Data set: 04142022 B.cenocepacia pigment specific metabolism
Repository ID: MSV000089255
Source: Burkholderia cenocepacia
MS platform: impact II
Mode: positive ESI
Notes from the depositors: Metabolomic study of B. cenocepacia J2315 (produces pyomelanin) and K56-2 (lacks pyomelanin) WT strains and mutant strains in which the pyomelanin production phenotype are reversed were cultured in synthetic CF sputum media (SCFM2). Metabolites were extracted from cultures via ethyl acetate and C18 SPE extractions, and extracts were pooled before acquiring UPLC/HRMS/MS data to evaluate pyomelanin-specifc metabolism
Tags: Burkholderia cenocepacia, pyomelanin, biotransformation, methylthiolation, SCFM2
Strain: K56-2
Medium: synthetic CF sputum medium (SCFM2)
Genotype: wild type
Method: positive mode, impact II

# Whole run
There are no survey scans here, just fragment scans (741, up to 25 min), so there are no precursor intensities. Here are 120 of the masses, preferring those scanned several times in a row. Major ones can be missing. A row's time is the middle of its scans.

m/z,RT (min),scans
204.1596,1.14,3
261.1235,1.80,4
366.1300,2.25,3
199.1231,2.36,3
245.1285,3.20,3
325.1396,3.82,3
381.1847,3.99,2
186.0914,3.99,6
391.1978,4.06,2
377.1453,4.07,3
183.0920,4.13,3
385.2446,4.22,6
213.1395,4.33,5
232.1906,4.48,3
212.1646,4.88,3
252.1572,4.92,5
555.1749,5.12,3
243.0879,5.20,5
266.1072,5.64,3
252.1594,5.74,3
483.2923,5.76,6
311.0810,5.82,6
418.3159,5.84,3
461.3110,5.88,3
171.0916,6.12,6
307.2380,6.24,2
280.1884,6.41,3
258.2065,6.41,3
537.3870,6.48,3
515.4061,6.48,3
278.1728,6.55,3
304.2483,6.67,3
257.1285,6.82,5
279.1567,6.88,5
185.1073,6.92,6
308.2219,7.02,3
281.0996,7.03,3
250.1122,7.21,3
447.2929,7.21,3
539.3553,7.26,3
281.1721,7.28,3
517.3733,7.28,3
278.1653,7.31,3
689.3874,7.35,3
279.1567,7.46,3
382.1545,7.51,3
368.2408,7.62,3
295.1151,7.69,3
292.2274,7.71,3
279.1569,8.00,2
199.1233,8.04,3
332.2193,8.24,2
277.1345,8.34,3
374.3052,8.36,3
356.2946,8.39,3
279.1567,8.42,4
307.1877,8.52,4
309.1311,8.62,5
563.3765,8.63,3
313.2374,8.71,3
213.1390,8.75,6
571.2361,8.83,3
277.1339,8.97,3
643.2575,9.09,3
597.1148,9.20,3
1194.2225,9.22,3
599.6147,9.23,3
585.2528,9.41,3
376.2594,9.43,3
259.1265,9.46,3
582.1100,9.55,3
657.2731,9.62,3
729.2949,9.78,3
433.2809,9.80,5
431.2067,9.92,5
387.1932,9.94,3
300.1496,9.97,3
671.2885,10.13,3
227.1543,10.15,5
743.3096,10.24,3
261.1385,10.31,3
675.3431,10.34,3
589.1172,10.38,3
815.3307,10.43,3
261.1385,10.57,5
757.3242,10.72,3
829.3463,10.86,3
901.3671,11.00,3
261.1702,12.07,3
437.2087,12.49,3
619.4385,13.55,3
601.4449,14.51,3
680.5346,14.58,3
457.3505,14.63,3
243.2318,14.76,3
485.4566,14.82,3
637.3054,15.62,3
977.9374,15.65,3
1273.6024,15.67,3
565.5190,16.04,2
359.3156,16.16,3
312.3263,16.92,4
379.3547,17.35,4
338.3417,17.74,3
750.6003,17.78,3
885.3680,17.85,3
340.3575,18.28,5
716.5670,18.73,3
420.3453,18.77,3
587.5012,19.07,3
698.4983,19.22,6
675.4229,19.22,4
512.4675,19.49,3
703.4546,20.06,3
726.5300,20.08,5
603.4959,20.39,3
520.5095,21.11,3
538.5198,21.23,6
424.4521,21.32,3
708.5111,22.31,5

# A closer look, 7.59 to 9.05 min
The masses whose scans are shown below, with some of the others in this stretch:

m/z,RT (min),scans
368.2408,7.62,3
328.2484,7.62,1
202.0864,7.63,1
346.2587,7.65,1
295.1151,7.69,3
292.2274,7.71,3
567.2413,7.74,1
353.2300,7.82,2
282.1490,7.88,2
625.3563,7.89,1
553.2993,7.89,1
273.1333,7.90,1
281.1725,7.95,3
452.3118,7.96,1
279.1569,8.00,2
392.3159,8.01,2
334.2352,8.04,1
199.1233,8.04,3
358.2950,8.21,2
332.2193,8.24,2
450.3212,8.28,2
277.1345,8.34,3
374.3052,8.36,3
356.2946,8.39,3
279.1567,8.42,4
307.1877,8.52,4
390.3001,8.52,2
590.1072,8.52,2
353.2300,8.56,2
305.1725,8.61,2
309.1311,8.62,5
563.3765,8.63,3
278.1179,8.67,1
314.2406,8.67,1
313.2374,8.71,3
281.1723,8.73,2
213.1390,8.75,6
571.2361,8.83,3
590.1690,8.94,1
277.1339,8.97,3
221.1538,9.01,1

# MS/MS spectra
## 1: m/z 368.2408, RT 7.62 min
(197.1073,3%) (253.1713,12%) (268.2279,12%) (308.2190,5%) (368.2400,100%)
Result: Tentative composition C18H35NNaO5+.
Peaks:
268.2279 C16H30NO2+
308.2190 C16H31NNaO3+ (loss of C2H4O2)
368.2400 precursor

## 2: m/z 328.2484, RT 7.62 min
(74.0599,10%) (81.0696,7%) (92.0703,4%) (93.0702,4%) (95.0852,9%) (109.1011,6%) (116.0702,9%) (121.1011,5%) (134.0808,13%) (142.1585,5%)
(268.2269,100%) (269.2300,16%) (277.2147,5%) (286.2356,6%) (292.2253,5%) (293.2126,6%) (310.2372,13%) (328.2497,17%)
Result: Composition C18H34NO4+; not identified further.
Peaks:
74.0599 C3H8NO+
81.0696 C6H9+
92.0703 C3H10NO2+
93.0702 C7H9+
95.0852 C7H11+
109.1011 C8H13+
116.0702 C5H10NO2+
121.1011 C9H13+
134.0808 C5H12NO3+
142.1585 C9H20N+
268.2269 C16H30NO2+ (loss of C2H4O2)
310.2372 C18H32NO3+ (loss of H2O)
328.2497 precursor

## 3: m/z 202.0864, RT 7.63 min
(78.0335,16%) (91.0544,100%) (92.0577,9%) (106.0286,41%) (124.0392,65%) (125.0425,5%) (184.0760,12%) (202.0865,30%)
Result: Composition C12H12NO2+; not identified further.
Peaks:
78.0335 C5H4N+
91.0544 C7H7+
106.0286 C6H4NO+ (loss of C6H8O)
124.0392 C6H6NO2+ (loss of C6H6)
184.0760 C12H10NO+ (loss of H2O)
202.0865 precursor

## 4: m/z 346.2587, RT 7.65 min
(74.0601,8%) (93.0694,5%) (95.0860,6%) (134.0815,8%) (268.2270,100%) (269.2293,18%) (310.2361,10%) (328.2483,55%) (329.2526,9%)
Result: C18H36NO5+; most likely C18H35NO5 as [M+H]+. No structure assigned.
Peaks:
74.0601 C3H8NO+
93.0694 C7H9+
95.0860 C7H11+
134.0815 C5H12NO3+
268.2270 C16H30NO2+ (loss of C2H6O3)
328.2483 C18H34NO4+ (loss of H2O)

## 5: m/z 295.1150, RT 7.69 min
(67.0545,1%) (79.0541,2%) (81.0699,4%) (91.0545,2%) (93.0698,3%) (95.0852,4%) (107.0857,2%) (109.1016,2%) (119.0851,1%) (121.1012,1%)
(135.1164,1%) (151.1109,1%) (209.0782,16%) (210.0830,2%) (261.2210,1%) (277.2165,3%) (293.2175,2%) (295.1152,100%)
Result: C13H20NaO6+; most likely C13H20O6 as [M+Na]+. No structure assigned.
Peaks:
67.0545 C5H7+
79.0541 C6H7+
81.0699 C6H9+
91.0545 C7H7+
93.0698 C7H9+
95.0852 C7H11+
107.0857 C8H11+
109.1016 C8H13+
119.0851 C9H11+
121.1012 C9H13+
135.1164 C10H15+
151.1109 C10H15O+
209.0782 C9H14NaO4+ (loss of C4H6O2)
295.1152 precursor

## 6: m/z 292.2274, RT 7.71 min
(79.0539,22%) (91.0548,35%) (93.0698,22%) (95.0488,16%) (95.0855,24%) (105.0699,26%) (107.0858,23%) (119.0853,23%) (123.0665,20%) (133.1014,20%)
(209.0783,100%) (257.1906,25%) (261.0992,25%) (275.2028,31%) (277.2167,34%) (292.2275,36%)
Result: Composition C18H30NO2+; not identified further.
Peaks:
79.0539 C6H7+
91.0548 C7H7+
93.0698 C7H9+
95.0488 C6H7O+
95.0855 C7H11+
105.0699 C8H9+
107.0858 C8H11+
119.0853 C9H11+
133.1014 C10H13+
257.1906 C18H25O+ (loss of H2O + NH3)
292.2275 precursor

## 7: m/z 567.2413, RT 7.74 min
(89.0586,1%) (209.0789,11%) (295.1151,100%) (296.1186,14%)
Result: Comes out with scan 5, and the two masses fit one molecule, C13H20O6, as [M+Na]+ there and [2M+Na]+ here. That would make the ion C26H40NaO12+.
Peaks:
209.0789 C9H14NaO4+
295.1151 C13H20NaO6+

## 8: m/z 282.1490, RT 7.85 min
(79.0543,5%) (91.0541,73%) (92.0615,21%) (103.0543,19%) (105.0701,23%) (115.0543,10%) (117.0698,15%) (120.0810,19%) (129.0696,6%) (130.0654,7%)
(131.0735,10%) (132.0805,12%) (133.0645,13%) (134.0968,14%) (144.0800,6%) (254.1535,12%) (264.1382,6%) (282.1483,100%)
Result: Composition C18H20NO2+; not identified further.
Peaks:
79.0543 C6H7+
91.0541 C7H7+
92.0615 C7H8+•
103.0543 C8H7+
105.0701 C8H9+
115.0543 C9H7+
117.0698 C9H9+
120.0810 C8H10N+
129.0696 C10H9+
130.0654 C9H8N+
131.0735 C9H9N+•
132.0805 C9H10N+
133.0645 C9H9O+
134.0968 C9H12N+
144.0800 C10H10N+
254.1535 C17H20NO+ (loss of CO)
264.1382 C18H18NO+ (loss of H2O)
282.1483 precursor

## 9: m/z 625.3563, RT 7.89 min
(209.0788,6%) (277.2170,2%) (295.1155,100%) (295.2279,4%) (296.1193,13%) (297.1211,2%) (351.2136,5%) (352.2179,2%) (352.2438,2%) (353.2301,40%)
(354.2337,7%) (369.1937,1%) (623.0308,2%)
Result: No annotation.

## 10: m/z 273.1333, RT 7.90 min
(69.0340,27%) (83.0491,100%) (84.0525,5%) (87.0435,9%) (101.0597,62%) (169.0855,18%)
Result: C13H21O6+; most likely C13H20O6 as [M+H]+. No structure assigned.
Peaks:
69.0340 C4H5O+
83.0491 C5H7O+
87.0435 C4H7O2+
101.0597 C5H9O2+
169.0855 C9H13O3+
Candidates for C13H20O6 [M+H]+, with the chance of each:
CC1CCC(=O)OC(C)CC(=O)OC(C)CC(=O)O1 (in silico): 0.16
CCC1CC(=O)OC(C)CC(=O)OC(C)CC(=O)O1: 0.08
other: 0.76

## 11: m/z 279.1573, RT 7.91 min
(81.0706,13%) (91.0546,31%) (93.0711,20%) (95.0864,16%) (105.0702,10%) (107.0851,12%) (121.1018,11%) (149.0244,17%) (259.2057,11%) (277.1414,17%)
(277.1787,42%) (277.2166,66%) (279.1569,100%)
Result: Tentative composition C14H24NaO4+. A better scan would help confirm this.

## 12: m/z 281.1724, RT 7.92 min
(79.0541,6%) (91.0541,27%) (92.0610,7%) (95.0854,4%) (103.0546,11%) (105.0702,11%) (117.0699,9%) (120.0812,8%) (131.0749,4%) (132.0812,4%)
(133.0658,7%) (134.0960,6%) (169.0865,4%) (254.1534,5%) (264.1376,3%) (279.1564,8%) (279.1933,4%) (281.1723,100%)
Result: Small ions: 134.0960 C9H12N+, 132.0812 C9H10N+, 120.0812 C8H10N+, 95.0854 C7H11+, 79.0541 C6H7+. Often a marker: 120.0812 (phenylalanine immonium); isomers are possible.

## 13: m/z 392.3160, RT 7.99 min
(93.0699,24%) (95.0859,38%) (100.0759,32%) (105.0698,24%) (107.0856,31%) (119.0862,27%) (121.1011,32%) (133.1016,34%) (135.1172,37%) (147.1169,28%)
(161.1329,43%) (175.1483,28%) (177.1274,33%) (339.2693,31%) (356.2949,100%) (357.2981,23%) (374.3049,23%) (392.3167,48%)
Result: Composition C24H42NO3+; not identified further. Likely class: Steroids and steroid derivatives.
Peaks:
93.0699 C7H9+
95.0859 C7H11+
100.0759 C5H10NO+
105.0698 C8H9+
107.0856 C8H11+
119.0862 C9H11+
121.1011 C9H13+
133.1016 C10H13+
135.1172 C10H15+
147.1169 C11H15+
161.1329 C12H17+
175.1483 C13H19+
177.1274 C12H17O+
339.2693 C24H35O+ (loss of 2 H2O + NH3)
356.2949 C24H38NO+ (loss of 2 H2O)
374.3049 C24H40NO2+ (loss of H2O)
392.3167 precursor

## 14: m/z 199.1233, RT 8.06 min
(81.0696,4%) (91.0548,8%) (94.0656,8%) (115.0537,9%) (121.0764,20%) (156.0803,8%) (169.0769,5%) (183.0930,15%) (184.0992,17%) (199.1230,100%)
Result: C13H15N2+; most likely C13H14N2 as [M+H]+. No structure assigned.
Peaks:
81.0696 C6H9+
91.0548 C7H7+
94.0656 C6H8N+
115.0537 C9H7+ (loss of C4H8N2)
121.0764 C7H9N2+ (loss of C6H6)
156.0803 C11H10N+ (loss of C2H5N)
169.0769 C11H9N2+ (loss of C2H6)
184.0992 C12H12N2+•
199.1230 precursor

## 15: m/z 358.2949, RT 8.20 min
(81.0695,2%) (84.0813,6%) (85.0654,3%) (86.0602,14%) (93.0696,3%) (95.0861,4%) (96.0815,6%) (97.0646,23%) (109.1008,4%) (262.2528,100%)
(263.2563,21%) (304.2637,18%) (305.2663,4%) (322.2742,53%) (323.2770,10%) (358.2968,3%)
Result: Composition C20H40NO4+; not identified further.
Peaks:
84.0813 C5H10N+
86.0602 C4H8NO+
95.0861 C7H11+
96.0815 C6H10N+
97.0646 C6H9O+
262.2528 C18H32N+
304.2637 C20H34NO+ (loss of 3 H2O)
322.2742 C20H36NO2+ (loss of 2 H2O)
358.2968 precursor

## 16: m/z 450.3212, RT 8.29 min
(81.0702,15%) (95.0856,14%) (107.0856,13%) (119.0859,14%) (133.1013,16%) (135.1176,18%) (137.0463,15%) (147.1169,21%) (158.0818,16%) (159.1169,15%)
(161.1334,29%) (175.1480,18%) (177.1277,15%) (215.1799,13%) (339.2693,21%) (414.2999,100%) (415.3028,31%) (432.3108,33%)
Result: C26H44NO5+; most likely C26H43NO5 as [M+H]+. No structure assigned. Likely class: Steroids and steroid derivatives.
Peaks:
81.0702 C6H9+
95.0856 C7H11+
107.0856 C8H11+
119.0859 C9H11+
133.1013 C10H13+
135.1176 C10H15+
137.0463 C7H7NO2+•
147.1169 C11H15+
158.0818 C7H12NO3+
159.1169 C12H15+
161.1334 C12H17+
175.1480 C13H19+
177.1277 C12H17O+
215.1799 C16H23+
339.2693 C24H35O+
414.2999 C26H40NO3+ (loss of 2 H2O)
432.3108 C26H42NO4+ (loss of H2O)
Candidates for C26H43NO5 [M+H]+, with the chance of each:
Glycohyodeoxycholic acid, CC(CCC(=O)NCC(=O)O)C1CCC2C3CC(O)C4CC(O)CCC4(C)C3CCC12C: 0.10
Glycoursodeoxycholic acid, CC(CCC(=O)NCC(=O)O)C1CCC2C3C(O)CC4CC(O)CCC4(C)C3CCC12C: 0.04
glycodeoxycholic acid, CC(CCC(=O)NCC(=O)O)C1CCC2C3CCC4CC(O)CCC4(C)C3CC(O)C12C: 0.03
other: 0.83

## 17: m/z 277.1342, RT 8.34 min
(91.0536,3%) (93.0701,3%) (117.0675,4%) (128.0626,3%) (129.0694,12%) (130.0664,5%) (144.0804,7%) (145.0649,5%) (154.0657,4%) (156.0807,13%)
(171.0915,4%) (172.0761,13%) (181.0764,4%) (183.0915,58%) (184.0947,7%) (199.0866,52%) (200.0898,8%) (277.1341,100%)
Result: Tentative composition C18H17N2O+.
Peaks:
91.0536 C7H7+
93.0701 C7H9+
129.0694 C10H9+
144.0804 C10H10N+
145.0649 C10H9O+
154.0657 C11H8N+
156.0807 C11H10N+
171.0915 C11H11N2+
172.0761 C11H10NO+
181.0764 C12H9N2+ (loss of C6H8O)
183.0915 C12H11N2+ (loss of C6H6O)
199.0866 C12H11N2O+ (loss of C6H6)
277.1341 precursor

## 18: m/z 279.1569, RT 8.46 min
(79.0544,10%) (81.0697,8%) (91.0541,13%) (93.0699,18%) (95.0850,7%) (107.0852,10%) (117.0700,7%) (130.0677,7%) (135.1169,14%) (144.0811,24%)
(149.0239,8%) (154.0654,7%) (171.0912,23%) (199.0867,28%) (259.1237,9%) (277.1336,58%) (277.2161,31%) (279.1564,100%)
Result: Composition C14H24NaO4+; not identified further. A better scan would help confirm this.

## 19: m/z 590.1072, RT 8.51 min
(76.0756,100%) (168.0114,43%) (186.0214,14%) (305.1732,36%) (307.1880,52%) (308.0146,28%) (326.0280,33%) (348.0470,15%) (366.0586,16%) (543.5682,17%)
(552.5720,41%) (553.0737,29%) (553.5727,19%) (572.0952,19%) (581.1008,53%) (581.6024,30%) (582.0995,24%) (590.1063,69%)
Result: Mass differences fit H2O to 572.0952. Small ions: 76.0756 C3H10NO+.

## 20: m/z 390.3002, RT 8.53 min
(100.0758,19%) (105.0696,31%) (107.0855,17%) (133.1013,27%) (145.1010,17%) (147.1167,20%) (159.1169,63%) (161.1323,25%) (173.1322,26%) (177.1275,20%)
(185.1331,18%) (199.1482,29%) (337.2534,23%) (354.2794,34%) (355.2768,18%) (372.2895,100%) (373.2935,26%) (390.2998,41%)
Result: Composition C24H40NO3+; not identified further. Likely class: Steroids and steroid derivatives.
Peaks:
100.0758 C5H10NO+
105.0696 C8H9+
107.0855 C8H11+
133.1013 C10H13+
145.1010 C11H13+
147.1167 C11H15+
159.1169 C12H15+
161.1323 C12H17+
173.1322 C13H17+
177.1275 C12H17O+
185.1331 C14H17+
199.1482 C15H19+
337.2534 C24H33O+ (loss of 2 H2O + NH3)
354.2794 C24H36NO+ (loss of 2 H2O)
372.2895 C24H38NO2+ (loss of H2O)
390.2998 precursor

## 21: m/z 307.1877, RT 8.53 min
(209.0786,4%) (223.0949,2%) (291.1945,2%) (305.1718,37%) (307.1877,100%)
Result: Tentative composition C16H28NaO4+.

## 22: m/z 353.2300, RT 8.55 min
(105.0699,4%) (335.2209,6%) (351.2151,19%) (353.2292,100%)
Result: Tentative composition C18H34NaO5+. A better scan would help confirm this.

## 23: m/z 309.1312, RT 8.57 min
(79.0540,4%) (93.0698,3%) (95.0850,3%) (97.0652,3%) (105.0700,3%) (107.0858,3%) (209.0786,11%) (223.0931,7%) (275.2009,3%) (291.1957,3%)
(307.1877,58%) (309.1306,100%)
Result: C14H22NaO6+; most likely C14H22O6 as [M+Na]+. No structure assigned.

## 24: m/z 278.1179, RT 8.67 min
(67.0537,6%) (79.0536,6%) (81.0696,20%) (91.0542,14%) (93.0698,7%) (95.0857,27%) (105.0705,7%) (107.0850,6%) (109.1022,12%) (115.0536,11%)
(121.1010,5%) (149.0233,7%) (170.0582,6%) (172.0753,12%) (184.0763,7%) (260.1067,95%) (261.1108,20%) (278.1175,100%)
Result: Composition C18H16NO2+; not identified further.
Peaks:
67.0537 C5H7+
79.0536 C6H7+
81.0696 C6H9+
91.0542 C7H7+
93.0698 C7H9+
105.0705 C8H9+
107.0850 C8H11+
115.0536 C9H7+
172.0753 C11H10NO+
184.0763 C12H10NO+ (loss of C6H6O)
260.1067 C18H14NO+ (loss of H2O)
278.1175 precursor

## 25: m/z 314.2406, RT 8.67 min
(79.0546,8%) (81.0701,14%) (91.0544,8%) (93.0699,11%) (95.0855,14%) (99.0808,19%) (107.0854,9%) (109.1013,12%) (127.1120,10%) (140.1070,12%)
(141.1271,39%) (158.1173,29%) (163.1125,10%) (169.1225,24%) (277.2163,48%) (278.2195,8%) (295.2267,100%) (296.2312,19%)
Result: Composition C18H33O4+; not identified further. The selected precursor is its M+1 isotope peak.

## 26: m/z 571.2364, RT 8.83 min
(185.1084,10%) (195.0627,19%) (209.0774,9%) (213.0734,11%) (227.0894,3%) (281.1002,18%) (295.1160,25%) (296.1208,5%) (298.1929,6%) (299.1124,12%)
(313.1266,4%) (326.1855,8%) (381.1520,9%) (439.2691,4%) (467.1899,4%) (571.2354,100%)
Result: C25H40NaO13+; most likely C25H40O13 as [M+Na]+. No structure assigned. Likely class: Carboxylic acids and derivatives.
Peaks:
195.0627 C8H12NaO4+
213.0734 C8H14NaO5+
227.0894 C9H16NaO5+
281.1002 C12H18NaO6+
295.1160 C13H20NaO6+
298.1929 C20H26O2+•
299.1124 C14H19O7+
313.1266 C13H22NaO7+
326.1855 C19H27NaO3+•
381.1520 C17H26NaO8+
571.2354 precursor
Candidates for C25H40O13 [M+Na]+, with the chance of each:
COC(=O)CC(C)OC(=O)CC(C)OC(=O)CC(C)OC(=O)CC(C)OC(=O)CC(C)OC(=O)CC(C)O (in silico): 0.18
CCC(O)C(=O)OC(CC)C(=O)OC(CC)C(=O)OC(CC)C(=O)OC(CC)C(=O)OC(CC)C(=O)OC: 0.04
other: 0.78

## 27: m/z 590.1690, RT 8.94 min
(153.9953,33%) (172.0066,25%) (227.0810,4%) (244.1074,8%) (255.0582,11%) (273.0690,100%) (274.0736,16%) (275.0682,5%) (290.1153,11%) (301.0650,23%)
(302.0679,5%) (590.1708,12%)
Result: Tentative composition C29H28N5O7S+.
Peaks:
153.9953 C6H4NO2S+
172.0066 C6H6NO3S+
255.0582 C14H11N2OS+
590.1708 precursor

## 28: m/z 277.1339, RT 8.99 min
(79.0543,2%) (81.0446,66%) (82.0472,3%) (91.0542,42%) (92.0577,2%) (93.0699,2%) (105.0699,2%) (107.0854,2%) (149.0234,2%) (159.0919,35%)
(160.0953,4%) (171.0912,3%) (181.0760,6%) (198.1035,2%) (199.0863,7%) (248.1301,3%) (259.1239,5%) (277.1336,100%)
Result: Composition C18H17N2O+; not identified further.
Peaks:
81.0446 C4H5N2+
91.0542 C7H7+
159.0919 C10H11N2+
171.0912 C11H11N2+
181.0760 C12H9N2+ (loss of C6H8O)
199.0863 C12H11N2O+ (loss of C6H6)
259.1239 C18H15N2+ (loss of H2O)
277.1336 precursor

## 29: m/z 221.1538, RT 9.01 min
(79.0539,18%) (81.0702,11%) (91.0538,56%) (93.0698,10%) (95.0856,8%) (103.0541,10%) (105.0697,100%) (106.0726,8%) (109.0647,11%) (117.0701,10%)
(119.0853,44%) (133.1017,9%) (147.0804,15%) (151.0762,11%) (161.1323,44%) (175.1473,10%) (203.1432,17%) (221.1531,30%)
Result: Composition C14H21O2+; not identified further.
Peaks:
79.0539 C6H7+
81.0702 C6H9+
91.0538 C7H7+
93.0698 C7H9+
95.0856 C7H11+
103.0541 C8H7+
105.0697 C8H9+
109.0647 C7H9O+
117.0701 C9H9+
119.0853 C9H11+
133.1017 C10H13+ (loss of C4H8O2)
147.0804 C10H11O+ (loss of C4H10O)
151.0762 C9H11O2+ (loss of C5H10)
161.1323 C12H17+ (loss of C2H4O2)
175.1473 C13H19+ (loss of CH2O2)
203.1432 C14H19O+ (loss of H2O)
221.1531 precursor

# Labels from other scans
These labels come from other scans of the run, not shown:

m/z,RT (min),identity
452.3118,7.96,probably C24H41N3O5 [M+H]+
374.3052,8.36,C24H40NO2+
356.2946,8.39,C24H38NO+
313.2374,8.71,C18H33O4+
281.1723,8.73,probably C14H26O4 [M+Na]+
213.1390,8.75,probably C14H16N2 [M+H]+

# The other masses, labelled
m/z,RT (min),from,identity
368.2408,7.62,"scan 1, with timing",probably [M+Na]+ of the molecule that gives 346.2587 (C18H35NO5)
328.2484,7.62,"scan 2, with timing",probably [M+H-H2O]+ of the molecule that gives 346.2587 (C18H35NO5)
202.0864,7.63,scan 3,C12H12NO2+
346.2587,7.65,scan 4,probably C18H35NO5 [M+H]+
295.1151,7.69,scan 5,probably C13H20O6 [M+Na]+
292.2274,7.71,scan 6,C18H30NO2+
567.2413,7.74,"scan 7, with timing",probably [2M+Na]+ of the molecule that gives 295.1151 (C13H20O6)
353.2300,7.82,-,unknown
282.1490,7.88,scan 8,C18H20NO2+
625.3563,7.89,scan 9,unknown
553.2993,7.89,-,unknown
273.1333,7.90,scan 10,probably C13H20O6 [M+H]+
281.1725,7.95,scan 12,unknown
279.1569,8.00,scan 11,tentatively C14H24NaO4+
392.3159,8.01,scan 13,C24H42NO3+
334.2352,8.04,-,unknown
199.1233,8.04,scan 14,probably C13H14N2 [M+H]+
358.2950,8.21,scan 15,C20H40NO4+
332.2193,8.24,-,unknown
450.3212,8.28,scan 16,probably C26H43NO5 [M+H]+
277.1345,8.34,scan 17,tentatively C18H17N2O+
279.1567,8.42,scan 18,probably C14H24NaO4+
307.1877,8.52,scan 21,tentatively C16H28NaO4+
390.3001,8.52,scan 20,C24H40NO3+
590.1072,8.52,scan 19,unknown
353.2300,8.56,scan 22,tentatively C18H34NaO5+
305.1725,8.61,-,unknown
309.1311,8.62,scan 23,probably C14H22O6 [M+Na]+
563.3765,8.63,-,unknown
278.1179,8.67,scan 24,C18H16NO2+
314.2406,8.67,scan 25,perhaps an isotope peak of C18H33O4+
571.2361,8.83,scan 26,probably C25H40O13 [M+Na]+
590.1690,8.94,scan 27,tentatively C29H28N5O7S+
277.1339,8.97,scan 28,C18H17N2O+
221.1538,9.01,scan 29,C14H21O2+

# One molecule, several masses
- At 7.65 min, 3 masses probably come from one molecule, C18H35NO5: 346.2587 [M+H]+, 368.2408 [M+Na]+ and 328.2484 [M+H-H2O]+.
- At 7.69 min, 2 masses probably come from one molecule, C13H20O6: 295.1151 [M+Na]+ and 567.2413 [2M+Na]+.